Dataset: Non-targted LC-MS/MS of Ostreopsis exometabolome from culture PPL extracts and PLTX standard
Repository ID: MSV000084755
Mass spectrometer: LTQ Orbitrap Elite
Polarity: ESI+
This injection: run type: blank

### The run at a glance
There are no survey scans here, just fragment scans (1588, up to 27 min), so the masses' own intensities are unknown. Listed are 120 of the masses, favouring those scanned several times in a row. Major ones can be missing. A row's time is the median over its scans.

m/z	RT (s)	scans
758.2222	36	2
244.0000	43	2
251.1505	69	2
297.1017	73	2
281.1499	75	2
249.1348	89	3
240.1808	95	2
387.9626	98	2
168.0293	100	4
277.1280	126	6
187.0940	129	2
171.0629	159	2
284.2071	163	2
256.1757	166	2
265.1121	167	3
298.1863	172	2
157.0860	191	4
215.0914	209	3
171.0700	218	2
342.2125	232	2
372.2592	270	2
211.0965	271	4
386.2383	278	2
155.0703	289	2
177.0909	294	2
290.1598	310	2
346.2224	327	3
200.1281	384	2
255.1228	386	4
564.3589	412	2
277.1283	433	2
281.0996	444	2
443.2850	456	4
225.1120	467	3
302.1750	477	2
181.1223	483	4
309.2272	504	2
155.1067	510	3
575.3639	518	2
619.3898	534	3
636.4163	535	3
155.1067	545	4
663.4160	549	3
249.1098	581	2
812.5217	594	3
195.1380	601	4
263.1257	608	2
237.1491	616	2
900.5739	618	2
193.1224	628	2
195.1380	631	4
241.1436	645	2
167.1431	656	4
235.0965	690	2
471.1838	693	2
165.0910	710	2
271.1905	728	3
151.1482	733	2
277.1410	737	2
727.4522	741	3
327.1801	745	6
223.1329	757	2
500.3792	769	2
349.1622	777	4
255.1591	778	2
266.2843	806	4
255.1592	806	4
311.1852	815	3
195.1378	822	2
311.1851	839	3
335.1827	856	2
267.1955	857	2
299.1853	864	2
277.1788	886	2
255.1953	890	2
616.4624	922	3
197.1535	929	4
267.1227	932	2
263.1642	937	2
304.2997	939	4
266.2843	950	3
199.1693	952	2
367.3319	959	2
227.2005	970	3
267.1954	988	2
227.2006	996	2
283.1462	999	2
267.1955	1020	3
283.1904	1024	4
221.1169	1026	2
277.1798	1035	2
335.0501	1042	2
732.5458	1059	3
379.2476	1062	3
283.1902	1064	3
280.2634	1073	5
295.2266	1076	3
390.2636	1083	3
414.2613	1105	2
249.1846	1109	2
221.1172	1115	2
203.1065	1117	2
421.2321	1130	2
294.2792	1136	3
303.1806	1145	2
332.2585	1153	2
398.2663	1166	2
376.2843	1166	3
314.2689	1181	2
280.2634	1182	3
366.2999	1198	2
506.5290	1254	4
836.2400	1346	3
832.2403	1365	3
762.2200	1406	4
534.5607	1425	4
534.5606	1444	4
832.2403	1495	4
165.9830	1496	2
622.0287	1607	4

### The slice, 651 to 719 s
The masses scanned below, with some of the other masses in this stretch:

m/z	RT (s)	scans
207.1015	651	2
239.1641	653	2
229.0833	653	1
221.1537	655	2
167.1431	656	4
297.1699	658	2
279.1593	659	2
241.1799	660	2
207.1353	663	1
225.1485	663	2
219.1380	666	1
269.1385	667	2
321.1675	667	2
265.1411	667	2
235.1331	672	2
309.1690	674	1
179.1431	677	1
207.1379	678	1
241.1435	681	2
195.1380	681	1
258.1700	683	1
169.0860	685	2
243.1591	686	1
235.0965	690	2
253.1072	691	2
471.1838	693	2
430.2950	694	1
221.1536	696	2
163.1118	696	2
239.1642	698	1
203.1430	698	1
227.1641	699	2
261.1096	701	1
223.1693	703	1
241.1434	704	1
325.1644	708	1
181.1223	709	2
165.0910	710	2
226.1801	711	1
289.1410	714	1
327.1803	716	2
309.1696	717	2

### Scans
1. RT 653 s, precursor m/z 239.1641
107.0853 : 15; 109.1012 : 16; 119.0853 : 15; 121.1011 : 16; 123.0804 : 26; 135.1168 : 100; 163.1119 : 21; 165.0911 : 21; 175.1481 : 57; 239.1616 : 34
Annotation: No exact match. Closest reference: 5-hydroxyculmorin, CC1(C)C(O)CCC2(C)C3C(O)CC2(C)C(O)C31 ([M+H-H2O]+ 237.1849), shifted by +1.9793 (+O -CH2). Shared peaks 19, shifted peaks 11. Ion formula C14H23O3+. The link is tentative.
Peak assignments:
239.1616: precursor
175.1481: C13H19+ (loss of CH2O2 + H2O)
165.0911: C10H13O2+ (loss of C4H10O)
163.1119: C11H15O+ (loss of C3H8O2)
135.1168: C10H15+ (loss of C4H8O3)
123.0804: C8H11O+ (loss of C6H12O2)
121.1011: C9H13+ (loss of C5H10O3)
119.0853: C9H11+ (loss of C5H12O3)
109.1012: C8H13+ (loss of C6H10O3)
107.0853: C8H11+ (loss of C6H12O3)

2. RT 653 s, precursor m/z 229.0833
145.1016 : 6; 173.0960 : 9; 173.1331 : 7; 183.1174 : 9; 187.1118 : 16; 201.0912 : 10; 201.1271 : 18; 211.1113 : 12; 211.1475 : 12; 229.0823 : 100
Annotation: Composition C12H14NaO3+; not identified further. Another ion of the same compound would help confirm this.

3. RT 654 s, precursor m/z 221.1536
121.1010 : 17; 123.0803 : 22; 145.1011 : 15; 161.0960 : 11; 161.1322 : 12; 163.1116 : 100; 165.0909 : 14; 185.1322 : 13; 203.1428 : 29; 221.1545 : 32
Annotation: Composition C14H21O2+; not identified further.
Peak assignments:
221.1545: precursor
203.1428: C14H19O+ (loss of H2O)
185.1322: C14H17+ (loss of 2 H2O)
165.0909: C10H13O2+ (loss of C4H8)
163.1116: C11H15O+ (loss of C3H6O)
161.1322: C12H17+ (loss of C2H4O2)
161.0960: C11H13O+ (loss of C3H8O)
145.1011: C11H13+ (loss of C3H8O2)
123.0803: C8H11O+ (loss of C6H10O)
121.1010: C9H13+ (loss of C5H8O2)

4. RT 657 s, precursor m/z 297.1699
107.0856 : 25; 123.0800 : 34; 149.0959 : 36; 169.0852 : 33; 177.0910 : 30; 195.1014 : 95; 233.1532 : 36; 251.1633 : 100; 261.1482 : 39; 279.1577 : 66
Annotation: Ion C16H25O5+, likely [M+H]+ of C16H24O5; structure open.
Peak assignments:
279.1577: C16H23O4+ (loss of H2O)
261.1482: C16H21O3+ (loss of 2 H2O)
251.1633: C15H23O3+ (loss of CH2O2)
233.1532: C15H21O2+ (loss of CH2O2 + H2O)
195.1014: C11H15O3+ (loss of C5H10O2)
177.0910: C11H13O2+ (loss of C5H12O3)
169.0852: C9H13O3+ (loss of C7H12O2)
149.0959: C10H13O+ (loss of C6H12O4)
123.0800: C8H11O+ (loss of C8H14O4)
107.0856: C8H11+ (loss of C8H14O5)

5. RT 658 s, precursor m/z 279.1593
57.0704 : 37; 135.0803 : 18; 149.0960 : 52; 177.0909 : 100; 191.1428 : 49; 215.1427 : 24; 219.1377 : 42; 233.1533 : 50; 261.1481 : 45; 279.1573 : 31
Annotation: Comes out with scan 4, and the two masses fit one molecule, C16H24O5, as [M+H]+ there and [M+H-H2O]+ here. The ion is then C16H23O4+.
Peak assignments:
279.1573: precursor
261.1481: C16H21O3+ (loss of H2O)
233.1533: C15H21O2+ (loss of CH2O2)
219.1377: C14H19O2+ (loss of C2H4O2)
215.1427: C15H19O+ (loss of CH2O2 + H2O)
191.1428: C13H19O+ (loss of C3H4O3)
177.0909: C11H13O2+ (loss of C5H10O2)
149.0960: C10H13O+ (loss of C6H10O3)
135.0803: C9H11O+ (loss of C7H12O3)

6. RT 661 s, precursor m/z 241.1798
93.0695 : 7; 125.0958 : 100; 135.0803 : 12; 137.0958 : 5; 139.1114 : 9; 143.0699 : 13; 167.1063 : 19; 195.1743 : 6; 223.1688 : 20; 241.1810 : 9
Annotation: Composition C14H25O3+; not identified further.
Peak assignments:
241.1810: precursor
223.1688: C14H23O2+ (loss of H2O)
195.1743: C13H23O+ (loss of CH2O2)
167.1063: C10H15O2+ (loss of C4H10O)
143.0699: C7H11O3+ (loss of C7H14)
139.1114: C9H15O+ (loss of C5H10O2)
137.0958: C9H13O+ (loss of C5H12O2)
125.0958: C8H13O+ (loss of C6H12O2)
93.0695: C7H9+ (loss of C7H16O3)

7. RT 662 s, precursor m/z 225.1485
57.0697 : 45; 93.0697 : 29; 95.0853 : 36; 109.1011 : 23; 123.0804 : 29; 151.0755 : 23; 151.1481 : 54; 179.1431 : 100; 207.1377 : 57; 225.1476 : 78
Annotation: Ion C13H21O3+, likely [M+H]+ of C13H20O3; structure open.
Peak assignments:
225.1476: precursor
207.1377: C13H19O2+ (loss of H2O)
179.1431: C12H19O+ (loss of CH2O2)
151.1481: C11H19+ (loss of C2H2O3)
151.0755: C9H11O2+ (loss of C4H10O)
123.0804: C8H11O+ (loss of C5H10O2)
109.1011: C8H13+ (loss of C5H8O3)
95.0853: C7H11+ (loss of C6H10O3)
93.0697: C7H9+ (loss of C6H12O3)
57.0697: C4H9+ (loss of C9H12O3)

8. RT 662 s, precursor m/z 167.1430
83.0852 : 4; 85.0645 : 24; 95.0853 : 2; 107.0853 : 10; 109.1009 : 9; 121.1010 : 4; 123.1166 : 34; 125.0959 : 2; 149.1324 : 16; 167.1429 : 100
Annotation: Composition C11H19O+; not identified further.
Peak assignments:
167.1429: precursor
149.1324: C11H17+ (loss of H2O)
125.0959: C8H13O+ (loss of C3H6)
123.1166: C9H15+ (loss of C2H4O)
121.1010: C9H13+ (loss of C2H6O)
109.1009: C8H13+ (loss of C3H6O)
107.0853: C8H11+ (loss of C3H8O)
95.0853: C7H11+ (loss of C4H8O)
85.0645: C5H9O+ (loss of C6H10)
83.0852: C6H11+ (loss of C5H8O)

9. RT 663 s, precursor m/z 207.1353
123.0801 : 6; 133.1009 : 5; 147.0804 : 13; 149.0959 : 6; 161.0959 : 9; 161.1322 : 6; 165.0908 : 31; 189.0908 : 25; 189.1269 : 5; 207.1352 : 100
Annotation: By mass alone: 149.0959 C10H13O+, 133.1009 C10H13+. No confident formula. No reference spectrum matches.

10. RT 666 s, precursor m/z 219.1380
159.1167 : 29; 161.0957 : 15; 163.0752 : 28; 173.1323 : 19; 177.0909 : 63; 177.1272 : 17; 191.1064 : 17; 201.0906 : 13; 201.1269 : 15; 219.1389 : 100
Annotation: Composition C14H19O2+; not identified further.
Peak assignments:
219.1389: precursor
201.1269: C14H17O+ (loss of H2O)
191.1064: C12H15O2+ (loss of C2H4)
177.1272: C12H17O+ (loss of C2H2O)
177.0909: C11H13O2+ (loss of C3H6)
173.1323: C13H17+ (loss of CH2O2)
163.0752: C10H11O2+ (loss of C4H8)
161.0957: C11H13O+ (loss of C3H6O)
159.1167: C12H15+ (loss of C2H4O2)

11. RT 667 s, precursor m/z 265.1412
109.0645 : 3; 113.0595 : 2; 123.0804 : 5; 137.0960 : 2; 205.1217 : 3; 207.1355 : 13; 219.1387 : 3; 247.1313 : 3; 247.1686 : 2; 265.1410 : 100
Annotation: Ion C13H22NaO4+, likely [M+Na]+ of C13H22O4; structure open. This scan alone may not settle the call.
Peak assignments:
265.1410: precursor
207.1355: C11H20NaO2+ (loss of C2H2O2)
205.1217: C13H17O2+
137.0960: C9H13O+ (loss of C4H9NaO3)
123.0804: C8H11O+ (loss of C5H11NaO3)
113.0595: C6H9O2+ (loss of C7H13NaO2)
109.0645: C7H9O+ (loss of C6H13NaO3)

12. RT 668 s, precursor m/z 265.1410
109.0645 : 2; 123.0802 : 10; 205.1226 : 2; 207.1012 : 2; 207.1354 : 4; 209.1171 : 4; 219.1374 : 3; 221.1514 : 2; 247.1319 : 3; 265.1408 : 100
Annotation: Ion C13H22NaO4+, likely [M+Na]+ of C13H22O4; structure open.
Peak assignments:
265.1408: precursor
221.1514: C12H22NaO2+ (loss of CO2)
209.1171: C12H17O3+
207.1354: C11H20NaO2+ (loss of C2H2O2)
205.1226: C13H17O2+
123.0802: C8H11O+ (loss of C5H11NaO3)
109.0645: C7H9O+ (loss of C6H13NaO3)

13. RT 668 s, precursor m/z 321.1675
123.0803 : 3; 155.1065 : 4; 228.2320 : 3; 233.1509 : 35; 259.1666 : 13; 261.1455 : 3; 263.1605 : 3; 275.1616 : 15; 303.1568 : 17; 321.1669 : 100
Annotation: Ion C16H26NaO5+, likely [M+Na]+ of C16H26O5; structure open.
Peak assignments:
321.1669: precursor
303.1568: C16H24NaO4+ (loss of H2O)
275.1616: C15H24NaO3+ (loss of CH2O2)
263.1605: C14H24NaO3+ (loss of C2H2O2)
261.1455: C14H22NaO3+ (loss of C2H4O2)
259.1666: C15H24NaO2+ (loss of CH2O3)
233.1509: C13H22NaO2+ (loss of C3H4O3)
155.1065: C9H15O2+ (loss of C7H11NaO3)
123.0803: C8H11O+ (loss of C8H15NaO4)
Chance of each structure for C16H26O5 [M+Na]+:
CC1CCC2(C)C(C)C(O)OC3OC4(C)CCC1C32OO4, p=13%
CC1CCC2C(C)C(O)OC3OC4(C)CCC1C32COO4, p=7%
CC1CCC2C(C)C(O)OC3OC4(C)CCCC1C32OO4, p=3%
something else, p=77%

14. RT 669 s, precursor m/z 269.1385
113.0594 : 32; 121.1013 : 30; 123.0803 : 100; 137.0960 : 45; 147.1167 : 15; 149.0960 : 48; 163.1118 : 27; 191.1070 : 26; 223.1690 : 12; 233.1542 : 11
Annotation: Composition C14H21O5+; not identified further.
Peak assignments:
191.1070: C12H15O2+ (loss of C2H6O3)
163.1118: C11H15O+ (loss of C3H6O4)
149.0960: C10H13O+ (loss of C4H8O4)
147.1167: C11H15+ (loss of C3H6O5)
137.0960: C9H13O+ (loss of C5H8O4)
123.0803: C8H11O+ (loss of C6H10O4)
121.1013: C9H13+ (loss of C5H8O5)
113.0594: C6H9O2+ (loss of C8H12O3)

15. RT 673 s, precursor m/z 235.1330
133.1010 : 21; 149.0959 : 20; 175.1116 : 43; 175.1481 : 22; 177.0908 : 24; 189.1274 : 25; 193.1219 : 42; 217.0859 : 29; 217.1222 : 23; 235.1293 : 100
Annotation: Composition C14H19O3+; not identified further.
Peak assignments:
217.1222: C14H17O2+ (loss of H2O)
193.1219: C12H17O2+ (loss of C2H2O)
189.1274: C13H17O+ (loss of CH2O2)
177.0908: C11H13O2+ (loss of C3H6O)
175.1116: C12H15O+ (loss of C2H4O2)
149.0959: C10H13O+ (loss of C4H6O2)
133.1010: C10H13+ (loss of C4H6O3)

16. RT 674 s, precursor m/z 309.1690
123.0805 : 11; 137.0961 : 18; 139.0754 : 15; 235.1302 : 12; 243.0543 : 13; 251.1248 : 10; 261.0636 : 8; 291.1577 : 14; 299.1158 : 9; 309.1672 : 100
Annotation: Composition C17H25O5+; not identified further.
Peak assignments:
309.1672: precursor
291.1577: C17H23O4+ (loss of H2O)
139.0754: C8H11O2+ (loss of C9H14O3)
137.0961: C9H13O+ (loss of C8H12O4)
123.0805: C8H11O+ (loss of C9H14O4)

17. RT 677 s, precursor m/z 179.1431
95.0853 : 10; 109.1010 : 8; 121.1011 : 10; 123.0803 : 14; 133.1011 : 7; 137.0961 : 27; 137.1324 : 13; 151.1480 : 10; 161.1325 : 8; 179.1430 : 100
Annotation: Composition C12H19O+; not identified further.
Peak assignments:
179.1430: precursor
161.1325: C12H17+ (loss of H2O)
151.1480: C11H19+ (loss of CO)
137.1324: C10H17+ (loss of C2H2O)
137.0961: C9H13O+ (loss of C3H6)
133.1011: C10H13+ (loss of C2H6O)
123.0803: C8H11O+ (loss of C4H8)
121.1011: C9H13+ (loss of C3H6O)
109.1010: C8H13+ (loss of C4H6O)
95.0853: C7H11+ (loss of C5H8O)

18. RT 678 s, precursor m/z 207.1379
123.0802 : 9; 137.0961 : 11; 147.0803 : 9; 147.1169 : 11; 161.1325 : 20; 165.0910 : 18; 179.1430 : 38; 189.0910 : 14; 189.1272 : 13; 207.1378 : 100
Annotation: Composition C13H19O2+; not identified further.
Peak assignments:
207.1378: precursor
189.1272: C13H17O+ (loss of H2O)
179.1430: C12H19O+ (loss of CO)
165.0910: C10H13O2+ (loss of C3H6)
161.1325: C12H17+ (loss of CH2O2)
147.1169: C11H15+ (loss of C2H4O2)
147.0803: C10H11O+ (loss of C3H8O)
137.0961: C9H13O+ (loss of C4H6O)
123.0802: C8H11O+ (loss of C5H8O)

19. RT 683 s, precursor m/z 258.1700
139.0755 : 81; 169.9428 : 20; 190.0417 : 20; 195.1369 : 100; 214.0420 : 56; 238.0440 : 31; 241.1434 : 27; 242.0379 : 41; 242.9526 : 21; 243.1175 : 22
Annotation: Ion formula probably C13H24NO4+.

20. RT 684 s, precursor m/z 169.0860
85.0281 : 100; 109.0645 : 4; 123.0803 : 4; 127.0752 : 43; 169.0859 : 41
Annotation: Composition C9H13O3+; not identified further. This scan alone may not settle the call.
Peak assignments:
169.0859: precursor
127.0752: C7H11O2+ (loss of C2H2O)
85.0281: C4H5O2+ (loss of C5H8O)

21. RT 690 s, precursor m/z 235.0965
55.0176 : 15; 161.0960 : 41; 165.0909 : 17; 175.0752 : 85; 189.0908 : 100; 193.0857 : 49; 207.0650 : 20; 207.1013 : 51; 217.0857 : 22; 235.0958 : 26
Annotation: Composition C13H15O4+; not identified further.
Peak assignments:
235.0958: precursor
217.0857: C13H13O3+ (loss of H2O)
207.1013: C12H15O3+ (loss of CO)
207.0650: C11H11O4+ (loss of C2H4)
193.0857: C11H13O3+ (loss of C2H2O)
189.0908: C12H13O2+ (loss of CH2O2)
175.0752: C11H11O2+ (loss of C2H4O2)
165.0909: C10H13O2+ (loss of C3H2O2)
161.0960: C11H13O+ (loss of C2H2O3)
55.0176: C3H3O+ (loss of C10H12O3)

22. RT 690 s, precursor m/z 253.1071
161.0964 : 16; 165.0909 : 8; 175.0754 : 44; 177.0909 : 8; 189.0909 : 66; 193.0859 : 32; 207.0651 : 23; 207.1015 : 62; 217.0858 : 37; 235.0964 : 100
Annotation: Ion C13H17O5+, likely [M+H]+ of C13H16O5; structure open.
Peak assignments:
235.0964: C13H15O4+ (loss of H2O)
217.0858: C13H13O3+ (loss of 2 H2O)
207.1015: C12H15O3+ (loss of CH2O2)
207.0651: C11H11O4+ (loss of C2H6O)
193.0859: C11H13O3+ (loss of C2H4O2)
189.0909: C12H13O2+ (loss of CH2O2 + H2O)
177.0909: C11H13O2+ (loss of C2H4O3)
175.0754: C11H11O2+ (loss of C2H6O3)
165.0909: C10H13O2+ (loss of C3H4O3)
161.0964: C11H13O+ (loss of C2H4O4)

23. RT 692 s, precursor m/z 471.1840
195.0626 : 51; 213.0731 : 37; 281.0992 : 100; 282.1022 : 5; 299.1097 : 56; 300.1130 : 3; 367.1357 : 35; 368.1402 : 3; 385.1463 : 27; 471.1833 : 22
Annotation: Likely CC(O)CC(=O)OC(C)CC(=O)OC(C)CC(=O)OC(C)CC(=O)OC(C)CC(=O)O (C20H32O11, [M+Na]+). Likely class: Carboxylic acids and derivatives.
Peak assignments:
471.1833: precursor
385.1463: C16H26NaO9+ (loss of C4H6O2)
367.1357: C16H24NaO8+ (loss of C4H8O3)
299.1097: C12H20NaO7+ (loss of C8H12O4)
281.0992: C12H18NaO6+ (loss of C8H14O5)
213.0731: C8H14NaO5+
195.0626: C8H12NaO4+
Chance of each structure for C20H32O11 [M+Na]+:
CC(O)CC(=O)OC(C)CC(=O)OC(C)CC(=O)OC(C)CC(=O)OC(C)CC(=O)O, p=78%
something else, p=22%

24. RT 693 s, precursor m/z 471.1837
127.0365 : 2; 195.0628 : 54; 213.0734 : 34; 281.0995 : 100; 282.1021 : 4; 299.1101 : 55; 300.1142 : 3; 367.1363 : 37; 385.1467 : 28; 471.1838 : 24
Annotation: Likely CC(O)CC(=O)OC(C)CC(=O)OC(C)CC(=O)OC(C)CC(=O)OC(C)CC(=O)O (C20H32O11, [M+Na]+). Likely class: Carboxylic acids and derivatives.
Peak assignments:
471.1838: precursor
385.1467: C16H26NaO9+ (loss of C4H6O2)
367.1363: C16H24NaO8+ (loss of C4H8O3)
299.1101: C12H20NaO7+ (loss of C8H12O4)
281.0995: C12H18NaO6+ (loss of C8H14O5)
213.0734: C8H14NaO5+
195.0628: C8H12NaO4+
Chance of each structure for C20H32O11 [M+Na]+:
CC(O)CC(=O)OC(C)CC(=O)OC(C)CC(=O)OC(C)CC(=O)OC(C)CC(=O)O, p=78%
something else, p=22%

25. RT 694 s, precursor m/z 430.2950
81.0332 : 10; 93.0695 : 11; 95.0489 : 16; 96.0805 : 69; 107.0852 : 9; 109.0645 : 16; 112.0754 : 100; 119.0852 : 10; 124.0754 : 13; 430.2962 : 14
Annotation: Composition C26H40NO4+; not identified further.
Peak assignments:
430.2962: precursor
124.0754: C7H10NO+
119.0852: C9H11+
112.0754: C6H10NO+
109.0645: C7H9O+
107.0852: C8H11+
96.0805: C6H10N+
95.0489: C6H7O+
93.0695: C7H9+
81.0332: C5H5O+

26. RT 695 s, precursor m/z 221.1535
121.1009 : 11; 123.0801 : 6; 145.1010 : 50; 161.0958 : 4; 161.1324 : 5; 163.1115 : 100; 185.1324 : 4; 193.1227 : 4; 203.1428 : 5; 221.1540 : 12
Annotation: Composition C14H21O2+; not identified further.
Peak assignments:
221.1540: precursor
203.1428: C14H19O+ (loss of H2O)
163.1115: C11H15O+ (loss of C3H6O)
161.1324: C12H17+ (loss of C2H4O2)
161.0958: C11H13O+ (loss of C3H8O)
145.1010: C11H13+ (loss of C3H8O2)
123.0801: C8H11O+ (loss of C6H10O)
121.1009: C9H13+ (loss of C5H8O2)

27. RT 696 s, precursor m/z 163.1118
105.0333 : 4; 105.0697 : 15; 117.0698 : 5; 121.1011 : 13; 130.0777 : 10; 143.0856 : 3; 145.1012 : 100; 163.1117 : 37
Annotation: Composition C11H15O+; not identified further.
Peak assignments:
163.1117: precursor
145.1012: C11H13+ (loss of H2O)
121.1011: C9H13+ (loss of C2H2O)
117.0698: C9H9+ (loss of C2H6O)
105.0697: C8H9+ (loss of C3H6O)

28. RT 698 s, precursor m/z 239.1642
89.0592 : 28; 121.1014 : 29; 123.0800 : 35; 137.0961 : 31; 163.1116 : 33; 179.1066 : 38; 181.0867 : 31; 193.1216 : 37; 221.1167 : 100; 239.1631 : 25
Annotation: Composition C14H23O3+; not identified further.
Peak assignments:
239.1631: precursor
193.1216: C12H17O2+ (loss of C2H6O)
179.1066: C11H15O2+ (loss of C3H8O)
163.1116: C11H15O+ (loss of C3H8O2)
137.0961: C9H13O+ (loss of C5H10O2)
123.0800: C8H11O+ (loss of C6H12O2)
121.1014: C9H13+ (loss of C5H10O3)

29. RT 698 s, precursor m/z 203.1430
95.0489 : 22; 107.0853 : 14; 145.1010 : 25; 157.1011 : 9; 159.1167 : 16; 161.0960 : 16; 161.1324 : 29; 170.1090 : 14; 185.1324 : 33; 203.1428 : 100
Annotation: Composition C14H19O+; not identified further.
Peak assignments:
203.1428: precursor
185.1324: C14H17+ (loss of H2O)
170.1090: C13H14+•
161.1324: C12H17+ (loss of C2H2O)
161.0960: C11H13O+ (loss of C3H6)
159.1167: C12H15+ (loss of C2H4O)
157.1011: C12H13+ (loss of C2H6O)
145.1010: C11H13+ (loss of C3H6O)
107.0853: C8H11+ (loss of C6H8O)
95.0489: C6H7O+ (loss of C8H12)

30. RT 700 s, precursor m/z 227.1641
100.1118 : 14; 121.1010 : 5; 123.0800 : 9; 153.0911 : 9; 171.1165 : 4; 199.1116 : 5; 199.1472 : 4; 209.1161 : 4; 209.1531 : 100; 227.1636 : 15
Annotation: Composition C13H23O3+; not identified further.
Peak assignments:
227.1636: precursor
209.1531: C13H21O2+ (loss of H2O)
153.0911: C9H13O2+ (loss of C4H10O)
123.0800: C8H11O+ (loss of C5H12O2)
121.1010: C9H13+ (loss of C4H10O3)

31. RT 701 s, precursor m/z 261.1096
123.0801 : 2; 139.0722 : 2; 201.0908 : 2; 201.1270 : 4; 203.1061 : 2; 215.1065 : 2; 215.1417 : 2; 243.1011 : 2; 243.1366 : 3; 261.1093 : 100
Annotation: Composition C13H18NaO4+; not identified further. Another ion of the same compound would help confirm this.
Peak assignments:
261.1093: precursor
203.1061: C13H15O2+
201.0908: C13H13O2+
139.0722: C6H12NaO2+ (loss of C7H6O2)
123.0801: C8H11O+ (loss of C5H7NaO3)

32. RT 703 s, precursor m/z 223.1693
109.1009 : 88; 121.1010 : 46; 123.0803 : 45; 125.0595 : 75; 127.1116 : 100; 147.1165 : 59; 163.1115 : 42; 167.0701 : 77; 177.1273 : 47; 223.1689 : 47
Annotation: Ion C14H23O2+, likely [M+H]+ of C14H22O2; structure open.
Peak assignments:
223.1689: precursor
177.1273: C12H17O+ (loss of C2H6O)
163.1115: C11H15O+ (loss of C3H8O)
147.1165: C11H15+ (loss of C3H8O2)
127.1116: C8H15O+ (loss of C6H8O)
125.0595: C7H9O2+ (loss of C7H14)
123.0803: C8H11O+ (loss of C6H12O)
121.1010: C9H13+ (loss of C5H10O2)
109.1009: C8H13+ (loss of C6H10O2)

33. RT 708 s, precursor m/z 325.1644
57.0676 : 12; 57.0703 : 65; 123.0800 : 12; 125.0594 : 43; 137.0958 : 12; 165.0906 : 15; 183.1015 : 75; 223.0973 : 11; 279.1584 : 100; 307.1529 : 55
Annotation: Composition C17H25O6+; not identified further.
Peak assignments:
307.1529: C17H23O5+ (loss of H2O)
279.1584: C16H23O4+ (loss of CH2O2)
183.1015: C10H15O3+ (loss of C7H10O3)
165.0906: C10H13O2+ (loss of C7H12O4)
137.0958: C9H13O+ (loss of C8H12O5)
125.0594: C7H9O2+
123.0800: C8H11O+
57.0703: C4H9+

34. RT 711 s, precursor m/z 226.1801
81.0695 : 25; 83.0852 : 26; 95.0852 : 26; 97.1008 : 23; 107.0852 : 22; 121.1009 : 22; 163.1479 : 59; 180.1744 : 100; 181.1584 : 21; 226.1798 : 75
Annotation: Level 3: related to the [M+H-H2O]+ ion of Brassylic acid, O=C(O)CCCCCCCCCCCC(=O)O, with +HN -O (-0.9840 Da). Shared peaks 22, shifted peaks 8. That gives C13H24NO2+. Treat the relationship as a lead only.
Peak assignments:
226.1798: precursor
181.1584: C12H21O+ (loss of CH3NO)
180.1744: C12H22N+ (loss of CH2O2)
163.1479: C12H19+ (loss of CH5NO2)
121.1009: C9H13+ (loss of C4H11NO2)
107.0852: C8H11+ (loss of C5H13NO2)
97.1008: C7H13+ (loss of C6H11NO2)
95.0852: C7H11+ (loss of C6H13NO2)
83.0852: C6H11+ (loss of C7H13NO2)
81.0695: C6H9+ (loss of C7H15NO2)

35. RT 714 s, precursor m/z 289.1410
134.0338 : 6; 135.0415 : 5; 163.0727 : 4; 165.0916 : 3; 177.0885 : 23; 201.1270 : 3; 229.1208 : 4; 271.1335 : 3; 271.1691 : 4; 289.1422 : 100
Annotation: No confident formula. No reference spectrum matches.

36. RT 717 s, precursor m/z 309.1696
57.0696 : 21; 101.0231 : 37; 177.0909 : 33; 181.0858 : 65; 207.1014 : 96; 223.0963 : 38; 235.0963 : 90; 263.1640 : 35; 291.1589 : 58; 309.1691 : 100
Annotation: Composition C17H25O5+; not identified further.
Peak assignments:
309.1691: precursor
291.1589: C17H23O4+ (loss of H2O)
263.1640: C16H23O3+ (loss of CH2O2)
235.0963: C13H15O4+ (loss of C4H10O)
223.0963: C12H15O4+ (loss of C5H10O)
207.1014: C12H15O3+ (loss of C5H10O2)
181.0858: C10H13O3+ (loss of C7H12O2)
177.0909: C11H13O2+ (loss of C6H12O3)
101.0231: C4H5O3+
57.0696: C4H9+

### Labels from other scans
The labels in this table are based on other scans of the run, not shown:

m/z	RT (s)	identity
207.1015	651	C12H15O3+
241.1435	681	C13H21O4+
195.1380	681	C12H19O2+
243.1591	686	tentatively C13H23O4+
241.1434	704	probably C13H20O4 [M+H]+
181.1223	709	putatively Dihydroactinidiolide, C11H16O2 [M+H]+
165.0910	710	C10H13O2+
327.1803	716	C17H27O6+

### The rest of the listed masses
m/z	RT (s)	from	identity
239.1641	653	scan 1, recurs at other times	C14H23O3+ (perhaps background, or a peak's tail)
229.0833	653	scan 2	probably C12H14NaO3+
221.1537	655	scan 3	C14H21O2+
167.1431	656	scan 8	C11H19O+
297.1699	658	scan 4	probably C16H24O5 [M+H]+
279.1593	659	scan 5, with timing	probably [M+H-H2O]+ of the molecule that gives 297.1699 (C16H24O5)
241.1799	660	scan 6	C14H25O3+
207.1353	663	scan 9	no label
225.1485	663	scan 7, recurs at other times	probably C13H20O3 [M+H]+ (perhaps background, or a peak's tail)
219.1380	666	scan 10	C14H19O2+
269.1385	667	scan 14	C14H21O5+
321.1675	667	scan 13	probably C16H26O5 [M+Na]+
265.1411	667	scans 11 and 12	probably C13H22O4 [M+Na]+
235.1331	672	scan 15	C14H19O3+
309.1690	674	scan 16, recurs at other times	C17H25O5+ (perhaps background, or a peak's tail)
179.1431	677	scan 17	C12H19O+
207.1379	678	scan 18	C13H19O2+
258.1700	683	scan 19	tentatively C13H24NO4+
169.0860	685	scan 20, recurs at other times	probably C9H13O3+ (perhaps background, or a peak's tail)
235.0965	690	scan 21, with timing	probably [M+H-H2O]+ of the molecule that gives 253.1072 (C13H16O5)
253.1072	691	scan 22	probably C13H16O5 [M+H]+
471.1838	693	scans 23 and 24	likely CC(O)CC(=O)OC(C)CC(=O)OC(C)CC(=O)OC(C)CC(=O)OC(C)CC(=O)O, C20H32O11 [M+Na]+
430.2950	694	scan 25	C26H40NO4+
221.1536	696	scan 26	C14H21O2+
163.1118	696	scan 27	C11H15O+
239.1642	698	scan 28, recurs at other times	C14H23O3+ (perhaps background, or a peak's tail)
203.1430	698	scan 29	C14H19O+
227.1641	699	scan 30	C13H23O3+
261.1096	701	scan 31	probably C13H18NaO4+
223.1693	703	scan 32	probably C14H22O2 [M+H]+
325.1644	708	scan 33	C17H25O6+
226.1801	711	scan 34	C13H24NO2+
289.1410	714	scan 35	no label
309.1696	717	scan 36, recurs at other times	C17H25O5+ (perhaps background, or a peak's tail)

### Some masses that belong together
- At 658 s, 2 masses probably come from one molecule, C16H24O5: 297.1699 [M+H]+ and 279.1593 [M+H-H2O]+.
- At 691 s, 2 masses probably come from one molecule, C13H16O5: 253.1072 [M+H]+ and 235.0965 [M+H-H2O]+.